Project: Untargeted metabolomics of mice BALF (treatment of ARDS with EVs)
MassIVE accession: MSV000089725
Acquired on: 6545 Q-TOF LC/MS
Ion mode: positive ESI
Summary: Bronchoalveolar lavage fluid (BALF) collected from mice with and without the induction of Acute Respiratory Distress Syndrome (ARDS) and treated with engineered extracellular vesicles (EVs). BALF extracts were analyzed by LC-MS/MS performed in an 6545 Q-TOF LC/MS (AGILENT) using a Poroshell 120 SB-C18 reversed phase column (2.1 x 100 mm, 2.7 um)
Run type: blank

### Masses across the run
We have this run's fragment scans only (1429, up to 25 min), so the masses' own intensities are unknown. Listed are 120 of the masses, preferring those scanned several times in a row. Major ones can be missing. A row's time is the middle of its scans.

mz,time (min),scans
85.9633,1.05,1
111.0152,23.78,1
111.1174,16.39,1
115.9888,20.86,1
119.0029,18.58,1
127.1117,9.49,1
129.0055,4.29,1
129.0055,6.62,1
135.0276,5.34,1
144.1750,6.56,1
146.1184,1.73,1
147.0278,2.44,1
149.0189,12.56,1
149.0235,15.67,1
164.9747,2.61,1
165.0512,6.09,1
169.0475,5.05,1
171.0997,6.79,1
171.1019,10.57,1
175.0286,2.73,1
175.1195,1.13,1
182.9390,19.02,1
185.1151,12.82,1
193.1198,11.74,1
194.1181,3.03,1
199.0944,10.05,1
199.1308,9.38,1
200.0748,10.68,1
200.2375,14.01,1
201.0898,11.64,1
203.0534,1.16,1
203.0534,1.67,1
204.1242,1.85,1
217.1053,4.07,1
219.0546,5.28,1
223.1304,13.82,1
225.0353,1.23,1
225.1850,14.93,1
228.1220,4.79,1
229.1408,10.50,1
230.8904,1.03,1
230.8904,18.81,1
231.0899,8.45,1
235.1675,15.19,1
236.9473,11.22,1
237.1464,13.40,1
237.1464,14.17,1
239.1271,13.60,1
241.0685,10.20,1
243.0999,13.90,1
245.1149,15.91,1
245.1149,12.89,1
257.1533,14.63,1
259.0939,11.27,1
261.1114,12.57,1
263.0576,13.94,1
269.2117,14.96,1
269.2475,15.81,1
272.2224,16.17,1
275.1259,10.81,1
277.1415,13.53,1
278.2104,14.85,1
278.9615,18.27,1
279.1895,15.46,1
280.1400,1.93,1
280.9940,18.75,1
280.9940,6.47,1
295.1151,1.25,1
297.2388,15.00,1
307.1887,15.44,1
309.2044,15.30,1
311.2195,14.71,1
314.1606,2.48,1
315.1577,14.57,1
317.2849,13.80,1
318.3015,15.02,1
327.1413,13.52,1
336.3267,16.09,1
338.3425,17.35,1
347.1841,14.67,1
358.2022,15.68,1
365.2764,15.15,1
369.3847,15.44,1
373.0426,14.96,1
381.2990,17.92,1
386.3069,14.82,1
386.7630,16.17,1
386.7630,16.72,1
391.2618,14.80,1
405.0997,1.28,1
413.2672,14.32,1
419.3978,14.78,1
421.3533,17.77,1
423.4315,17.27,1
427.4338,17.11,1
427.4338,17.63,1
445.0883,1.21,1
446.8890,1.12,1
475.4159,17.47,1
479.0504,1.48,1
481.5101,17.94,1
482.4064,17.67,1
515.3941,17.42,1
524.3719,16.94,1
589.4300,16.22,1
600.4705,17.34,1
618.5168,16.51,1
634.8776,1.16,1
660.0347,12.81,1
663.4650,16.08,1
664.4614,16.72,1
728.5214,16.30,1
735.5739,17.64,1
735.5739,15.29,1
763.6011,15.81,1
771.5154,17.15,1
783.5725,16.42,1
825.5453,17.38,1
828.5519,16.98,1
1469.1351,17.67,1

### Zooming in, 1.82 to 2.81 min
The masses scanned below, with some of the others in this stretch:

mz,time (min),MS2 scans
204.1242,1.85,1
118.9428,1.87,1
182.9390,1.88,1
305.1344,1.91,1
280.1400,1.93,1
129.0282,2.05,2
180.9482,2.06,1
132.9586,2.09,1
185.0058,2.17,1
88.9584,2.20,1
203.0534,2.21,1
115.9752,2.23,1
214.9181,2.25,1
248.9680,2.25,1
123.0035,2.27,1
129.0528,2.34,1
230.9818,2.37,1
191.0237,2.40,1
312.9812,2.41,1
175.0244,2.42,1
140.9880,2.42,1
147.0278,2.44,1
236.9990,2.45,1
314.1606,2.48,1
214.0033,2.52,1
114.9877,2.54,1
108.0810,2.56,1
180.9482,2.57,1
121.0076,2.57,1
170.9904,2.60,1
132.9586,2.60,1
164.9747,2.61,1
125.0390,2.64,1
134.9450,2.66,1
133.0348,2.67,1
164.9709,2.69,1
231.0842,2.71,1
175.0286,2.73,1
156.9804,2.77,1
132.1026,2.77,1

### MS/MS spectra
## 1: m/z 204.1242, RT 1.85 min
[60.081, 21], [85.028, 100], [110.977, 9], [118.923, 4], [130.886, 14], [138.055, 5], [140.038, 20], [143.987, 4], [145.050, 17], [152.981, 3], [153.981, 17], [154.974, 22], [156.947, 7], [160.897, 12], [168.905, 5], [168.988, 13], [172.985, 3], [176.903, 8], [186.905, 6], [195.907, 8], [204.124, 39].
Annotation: Ion formula C9H18NO4+; adduct and structure open. Confidence 1.00.
Annotated peaks: 60.081 C3H10N+; 85.028 C4H5O2+; 138.055 C7H8NO2+; 145.050 C6H9O4+; 204.124 precursor

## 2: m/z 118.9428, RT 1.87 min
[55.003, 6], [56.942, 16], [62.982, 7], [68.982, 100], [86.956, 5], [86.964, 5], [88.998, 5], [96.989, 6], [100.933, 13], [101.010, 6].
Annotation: Reads as inorganic or metal-containing ion. Confidence 0.80.

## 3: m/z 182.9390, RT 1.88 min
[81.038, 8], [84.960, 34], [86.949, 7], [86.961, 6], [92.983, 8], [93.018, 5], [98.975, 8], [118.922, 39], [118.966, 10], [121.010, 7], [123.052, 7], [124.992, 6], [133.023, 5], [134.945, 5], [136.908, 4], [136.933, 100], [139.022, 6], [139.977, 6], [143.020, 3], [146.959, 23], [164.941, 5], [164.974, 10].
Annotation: Reads as inorganic or metal-containing ion. Confidence 0.80.

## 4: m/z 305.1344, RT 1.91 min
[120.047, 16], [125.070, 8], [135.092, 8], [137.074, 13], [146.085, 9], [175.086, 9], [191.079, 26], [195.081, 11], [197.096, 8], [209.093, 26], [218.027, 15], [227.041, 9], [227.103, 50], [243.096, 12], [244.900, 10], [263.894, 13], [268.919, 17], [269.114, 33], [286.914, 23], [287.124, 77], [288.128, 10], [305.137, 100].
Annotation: Neutral losses: H2O to 287.124, 2 H2O to 269.114, C6H12O6 to 125.070. Ranked ion formulas (unconfirmed): C12H21N2O7+ 0.55. Top candidate: [M+H]+ of C12H20N2O7. Under C12H21N2O7+: assigned ions: 287.124 C12H19N2O6+, 269.114 C12H17N2O5+, 243.096 C10H15N2O5+, 227.103 C10H15N2O4+, 209.093 C10H13N2O3+, 175.086 C10H11N2O+, 135.092 C8H11N2+, 125.070 C6H9N2O+.

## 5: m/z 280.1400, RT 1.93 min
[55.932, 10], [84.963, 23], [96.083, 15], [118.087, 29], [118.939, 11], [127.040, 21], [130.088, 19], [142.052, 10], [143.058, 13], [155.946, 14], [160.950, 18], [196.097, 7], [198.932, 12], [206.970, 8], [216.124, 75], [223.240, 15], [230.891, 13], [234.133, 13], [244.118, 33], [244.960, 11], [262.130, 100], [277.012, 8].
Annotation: C11H22NO7+; most likely C11H21NO7 as [M+H]+. No structure assigned. Confidence 0.79.
Annotated peaks: 118.087 C5H12NO2+; 127.040 C6H7O3+; 130.088 C6H12NO2+; 196.097 C10H14NO3+; 216.124 C10H18NO4+; 234.133 C10H20NO5+; 244.118 C11H18NO5+; 262.130 C11H20NO6+
Chance of each structure for C11H21NO7 [M+H]+: 0.15 CC(C)C(NCC(=O)C(O)C(O)C(O)CO)C(=O)O; 0.11 N-(1-deoxy-fructopyranos-1-yl)-valine betaine, CC(C)C(NCC1(O)OCC(O)C(O)C1O)C(=O)O; 0.10 N-(1-Deoxy-1-fructosyl)valine, CC(C)C(NCC1(O)OC(CO)C(O)C1O)C(=O)O; 0.64 none of these

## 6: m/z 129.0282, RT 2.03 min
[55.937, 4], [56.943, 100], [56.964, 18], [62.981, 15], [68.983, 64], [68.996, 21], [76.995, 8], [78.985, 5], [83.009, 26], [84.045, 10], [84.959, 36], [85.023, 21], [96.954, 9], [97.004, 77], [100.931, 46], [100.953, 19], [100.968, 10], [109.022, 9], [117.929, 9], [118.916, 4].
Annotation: Reads as inorganic or metal-containing ion. A better scan would help confirm this. Confidence 0.74.

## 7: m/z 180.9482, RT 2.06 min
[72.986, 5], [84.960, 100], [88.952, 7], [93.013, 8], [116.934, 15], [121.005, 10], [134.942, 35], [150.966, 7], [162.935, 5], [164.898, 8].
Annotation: Reads as inorganic or metal-containing ion. Confidence 0.80.

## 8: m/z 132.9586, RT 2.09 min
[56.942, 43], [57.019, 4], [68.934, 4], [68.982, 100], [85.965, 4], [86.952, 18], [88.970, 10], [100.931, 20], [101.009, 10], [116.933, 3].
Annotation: Reads as inorganic or metal-containing ion. Confidence 0.80.

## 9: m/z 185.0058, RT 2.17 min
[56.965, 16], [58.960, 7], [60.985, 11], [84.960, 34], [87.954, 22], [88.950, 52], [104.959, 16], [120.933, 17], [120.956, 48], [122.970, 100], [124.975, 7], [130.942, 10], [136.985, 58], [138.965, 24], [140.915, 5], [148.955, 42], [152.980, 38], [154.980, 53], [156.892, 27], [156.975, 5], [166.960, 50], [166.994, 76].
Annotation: Reads as inorganic or metal-containing ion. Confidence 0.80.

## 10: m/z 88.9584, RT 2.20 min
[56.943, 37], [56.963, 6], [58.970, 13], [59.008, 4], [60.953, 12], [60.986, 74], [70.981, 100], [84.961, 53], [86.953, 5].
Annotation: Reads as inorganic or metal-containing ion. Confidence 0.80.

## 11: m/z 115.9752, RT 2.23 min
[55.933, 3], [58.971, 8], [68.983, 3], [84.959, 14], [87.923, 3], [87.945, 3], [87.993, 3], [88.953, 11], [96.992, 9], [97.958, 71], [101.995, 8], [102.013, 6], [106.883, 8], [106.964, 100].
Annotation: Reads as inorganic or metal-containing ion. Confidence 0.80.

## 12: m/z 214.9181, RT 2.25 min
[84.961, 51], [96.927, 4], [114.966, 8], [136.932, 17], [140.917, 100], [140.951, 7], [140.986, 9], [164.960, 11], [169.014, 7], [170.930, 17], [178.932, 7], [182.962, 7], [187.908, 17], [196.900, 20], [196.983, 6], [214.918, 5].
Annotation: Reads as inorganic or metal-containing ion. Confidence 0.80.

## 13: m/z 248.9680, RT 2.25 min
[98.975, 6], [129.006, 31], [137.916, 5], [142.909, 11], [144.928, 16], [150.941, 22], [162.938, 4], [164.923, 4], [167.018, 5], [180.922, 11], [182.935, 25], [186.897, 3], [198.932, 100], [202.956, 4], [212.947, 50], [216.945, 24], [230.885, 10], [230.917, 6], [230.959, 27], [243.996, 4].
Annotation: Reads as inorganic or metal-containing ion. Confidence 0.80.

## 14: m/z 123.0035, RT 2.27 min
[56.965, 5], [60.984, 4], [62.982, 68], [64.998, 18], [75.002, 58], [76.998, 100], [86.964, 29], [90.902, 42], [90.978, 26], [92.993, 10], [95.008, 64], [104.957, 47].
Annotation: Reads as inorganic or metal-containing ion. A better scan would help confirm this. Confidence 0.66.

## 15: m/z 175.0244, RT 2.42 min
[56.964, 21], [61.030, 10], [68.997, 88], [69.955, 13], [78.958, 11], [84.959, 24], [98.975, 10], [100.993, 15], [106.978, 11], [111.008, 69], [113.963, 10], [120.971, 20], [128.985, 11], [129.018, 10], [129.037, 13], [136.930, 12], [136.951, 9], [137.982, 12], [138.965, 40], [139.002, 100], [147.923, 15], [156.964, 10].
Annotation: C6H7O6+; most likely C6H6O6 as [M+H]+. No structure assigned. A better scan would help confirm this. Confidence 0.77.
Annotated peaks: 61.030 C2H5O2+; 68.997 C3HO2+; 111.008 C5H3O3+; 129.018 C5H5O4+

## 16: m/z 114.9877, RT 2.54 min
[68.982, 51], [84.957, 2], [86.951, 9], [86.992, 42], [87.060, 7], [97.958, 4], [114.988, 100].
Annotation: Reads as inorganic or metal-containing ion. A better scan would help confirm this. Confidence 0.62.

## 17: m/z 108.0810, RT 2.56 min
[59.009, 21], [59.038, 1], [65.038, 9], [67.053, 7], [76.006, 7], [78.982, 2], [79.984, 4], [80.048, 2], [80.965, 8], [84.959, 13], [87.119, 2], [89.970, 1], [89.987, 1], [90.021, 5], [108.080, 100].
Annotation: Tentative composition C7H10N+.

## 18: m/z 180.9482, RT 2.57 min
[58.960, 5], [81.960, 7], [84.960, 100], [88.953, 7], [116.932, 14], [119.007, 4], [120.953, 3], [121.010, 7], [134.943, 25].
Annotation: Reads as inorganic or metal-containing ion. Confidence 0.80.

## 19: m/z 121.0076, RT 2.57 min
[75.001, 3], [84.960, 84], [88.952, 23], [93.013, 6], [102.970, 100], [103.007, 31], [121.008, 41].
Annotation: Reads as inorganic or metal-containing ion. Confidence 0.80.

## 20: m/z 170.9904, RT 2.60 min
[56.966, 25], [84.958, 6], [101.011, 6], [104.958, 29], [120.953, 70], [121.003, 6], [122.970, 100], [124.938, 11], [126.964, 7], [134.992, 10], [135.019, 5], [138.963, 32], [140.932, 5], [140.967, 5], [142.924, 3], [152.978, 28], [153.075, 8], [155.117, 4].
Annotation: Reads as inorganic or metal-containing ion. Confidence 0.80.

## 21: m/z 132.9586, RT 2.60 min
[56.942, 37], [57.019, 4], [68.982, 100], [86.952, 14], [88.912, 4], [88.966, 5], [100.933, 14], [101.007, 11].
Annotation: Reads as inorganic or metal-containing ion. Confidence 0.80.

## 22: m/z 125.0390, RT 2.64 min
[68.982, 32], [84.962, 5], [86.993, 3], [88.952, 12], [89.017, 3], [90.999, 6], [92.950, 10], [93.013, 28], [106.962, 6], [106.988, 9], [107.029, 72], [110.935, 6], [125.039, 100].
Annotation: Probably not a sample metabolite as such: aluminium adduct ion, AlC2H10O4+. Confidence 0.56.

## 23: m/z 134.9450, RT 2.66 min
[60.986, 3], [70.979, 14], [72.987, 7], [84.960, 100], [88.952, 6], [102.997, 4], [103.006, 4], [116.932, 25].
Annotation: Reads as inorganic or metal-containing ion. Confidence 0.80.

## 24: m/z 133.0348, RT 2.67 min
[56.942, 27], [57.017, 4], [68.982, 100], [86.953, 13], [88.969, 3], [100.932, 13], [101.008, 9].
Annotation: Probably not a sample metabolite as such: magnesium adduct ion, MgC3H9O4+. Confidence 0.74.

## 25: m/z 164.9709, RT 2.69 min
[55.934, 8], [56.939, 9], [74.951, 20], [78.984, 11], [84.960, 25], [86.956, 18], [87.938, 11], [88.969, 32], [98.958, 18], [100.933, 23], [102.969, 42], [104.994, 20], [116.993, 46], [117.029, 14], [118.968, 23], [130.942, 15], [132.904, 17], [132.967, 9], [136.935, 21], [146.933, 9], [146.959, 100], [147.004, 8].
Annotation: Tentative composition C3H2ClN2O4+.

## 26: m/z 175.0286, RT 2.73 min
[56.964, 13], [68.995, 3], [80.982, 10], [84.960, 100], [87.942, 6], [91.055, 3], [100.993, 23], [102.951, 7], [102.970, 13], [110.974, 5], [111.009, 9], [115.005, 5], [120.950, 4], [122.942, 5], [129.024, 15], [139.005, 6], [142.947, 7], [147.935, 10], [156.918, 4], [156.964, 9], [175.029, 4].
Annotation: Reads as inorganic or metal-containing ion. Confidence 0.80.

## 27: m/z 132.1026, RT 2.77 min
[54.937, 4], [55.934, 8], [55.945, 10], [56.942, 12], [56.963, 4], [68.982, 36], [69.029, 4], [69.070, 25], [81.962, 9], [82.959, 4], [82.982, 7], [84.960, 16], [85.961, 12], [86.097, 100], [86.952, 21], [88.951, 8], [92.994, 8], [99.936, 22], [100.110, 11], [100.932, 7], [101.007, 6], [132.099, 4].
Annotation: C6H14NO2+; most likely C6H13NO2 as [M+H]+. No structure assigned. Much of the strong signal is not assigned to this ion.

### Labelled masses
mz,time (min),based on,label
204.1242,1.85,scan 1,C9H18NO4+
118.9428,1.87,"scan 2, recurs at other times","probably an inorganic or metal-containing ion (perhaps background, or a peak's tail)"
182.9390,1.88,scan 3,probably an inorganic or metal-containing ion
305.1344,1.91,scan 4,unlabelled
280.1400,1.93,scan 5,probably C11H21NO7 [M+H]+
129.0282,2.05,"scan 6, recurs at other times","probably an inorganic or metal-containing ion (perhaps background, or a peak's tail)"
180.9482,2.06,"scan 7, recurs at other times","probably an inorganic or metal-containing ion (perhaps background, or a peak's tail)"
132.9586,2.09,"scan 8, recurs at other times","probably an inorganic or metal-containing ion (perhaps background, or a peak's tail)"
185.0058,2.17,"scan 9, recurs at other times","probably an inorganic or metal-containing ion (perhaps background, or a peak's tail)"
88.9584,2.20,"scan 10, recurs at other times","probably an inorganic or metal-containing ion (perhaps background, or a peak's tail)"
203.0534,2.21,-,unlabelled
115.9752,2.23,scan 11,probably an inorganic or metal-containing ion
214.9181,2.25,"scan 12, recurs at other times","probably an inorganic or metal-containing ion (perhaps background, or a peak's tail)"
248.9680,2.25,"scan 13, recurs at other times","probably an inorganic or metal-containing ion (perhaps background, or a peak's tail)"
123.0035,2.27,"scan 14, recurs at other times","probably an inorganic or metal-containing ion (perhaps background, or a peak's tail)"
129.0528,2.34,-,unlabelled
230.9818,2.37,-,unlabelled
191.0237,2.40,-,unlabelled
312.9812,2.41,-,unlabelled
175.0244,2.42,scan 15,probably C6H6O6 [M+H]+
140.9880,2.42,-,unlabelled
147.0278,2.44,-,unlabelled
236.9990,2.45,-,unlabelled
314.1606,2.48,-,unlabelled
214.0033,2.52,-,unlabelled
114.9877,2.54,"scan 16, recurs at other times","probably an inorganic or metal-containing ion (perhaps background, or a peak's tail)"
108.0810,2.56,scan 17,tentatively C7H10N+
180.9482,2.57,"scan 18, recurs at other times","probably an inorganic or metal-containing ion (perhaps background, or a peak's tail)"
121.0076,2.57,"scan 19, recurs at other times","probably an inorganic or metal-containing ion (perhaps background, or a peak's tail)"
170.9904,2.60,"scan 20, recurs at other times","probably an inorganic or metal-containing ion (perhaps background, or a peak's tail)"
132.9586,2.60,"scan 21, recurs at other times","probably an inorganic or metal-containing ion (perhaps background, or a peak's tail)"
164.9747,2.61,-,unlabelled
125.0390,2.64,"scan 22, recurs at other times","probably an aluminium adduct ion (perhaps background, or a peak's tail)"
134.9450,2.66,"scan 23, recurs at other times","probably an inorganic or metal-containing ion (perhaps background, or a peak's tail)"
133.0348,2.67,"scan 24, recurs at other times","probably a magnesium adduct ion (perhaps background, or a peak's tail)"
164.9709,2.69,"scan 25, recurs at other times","tentatively C3H2ClN2O4+ (perhaps background, or a peak's tail)"
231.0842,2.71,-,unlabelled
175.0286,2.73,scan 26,probably an inorganic or metal-containing ion
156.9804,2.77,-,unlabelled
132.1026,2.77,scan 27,probably C6H13NO2 [M+H]+ (the spectrum may be mixed)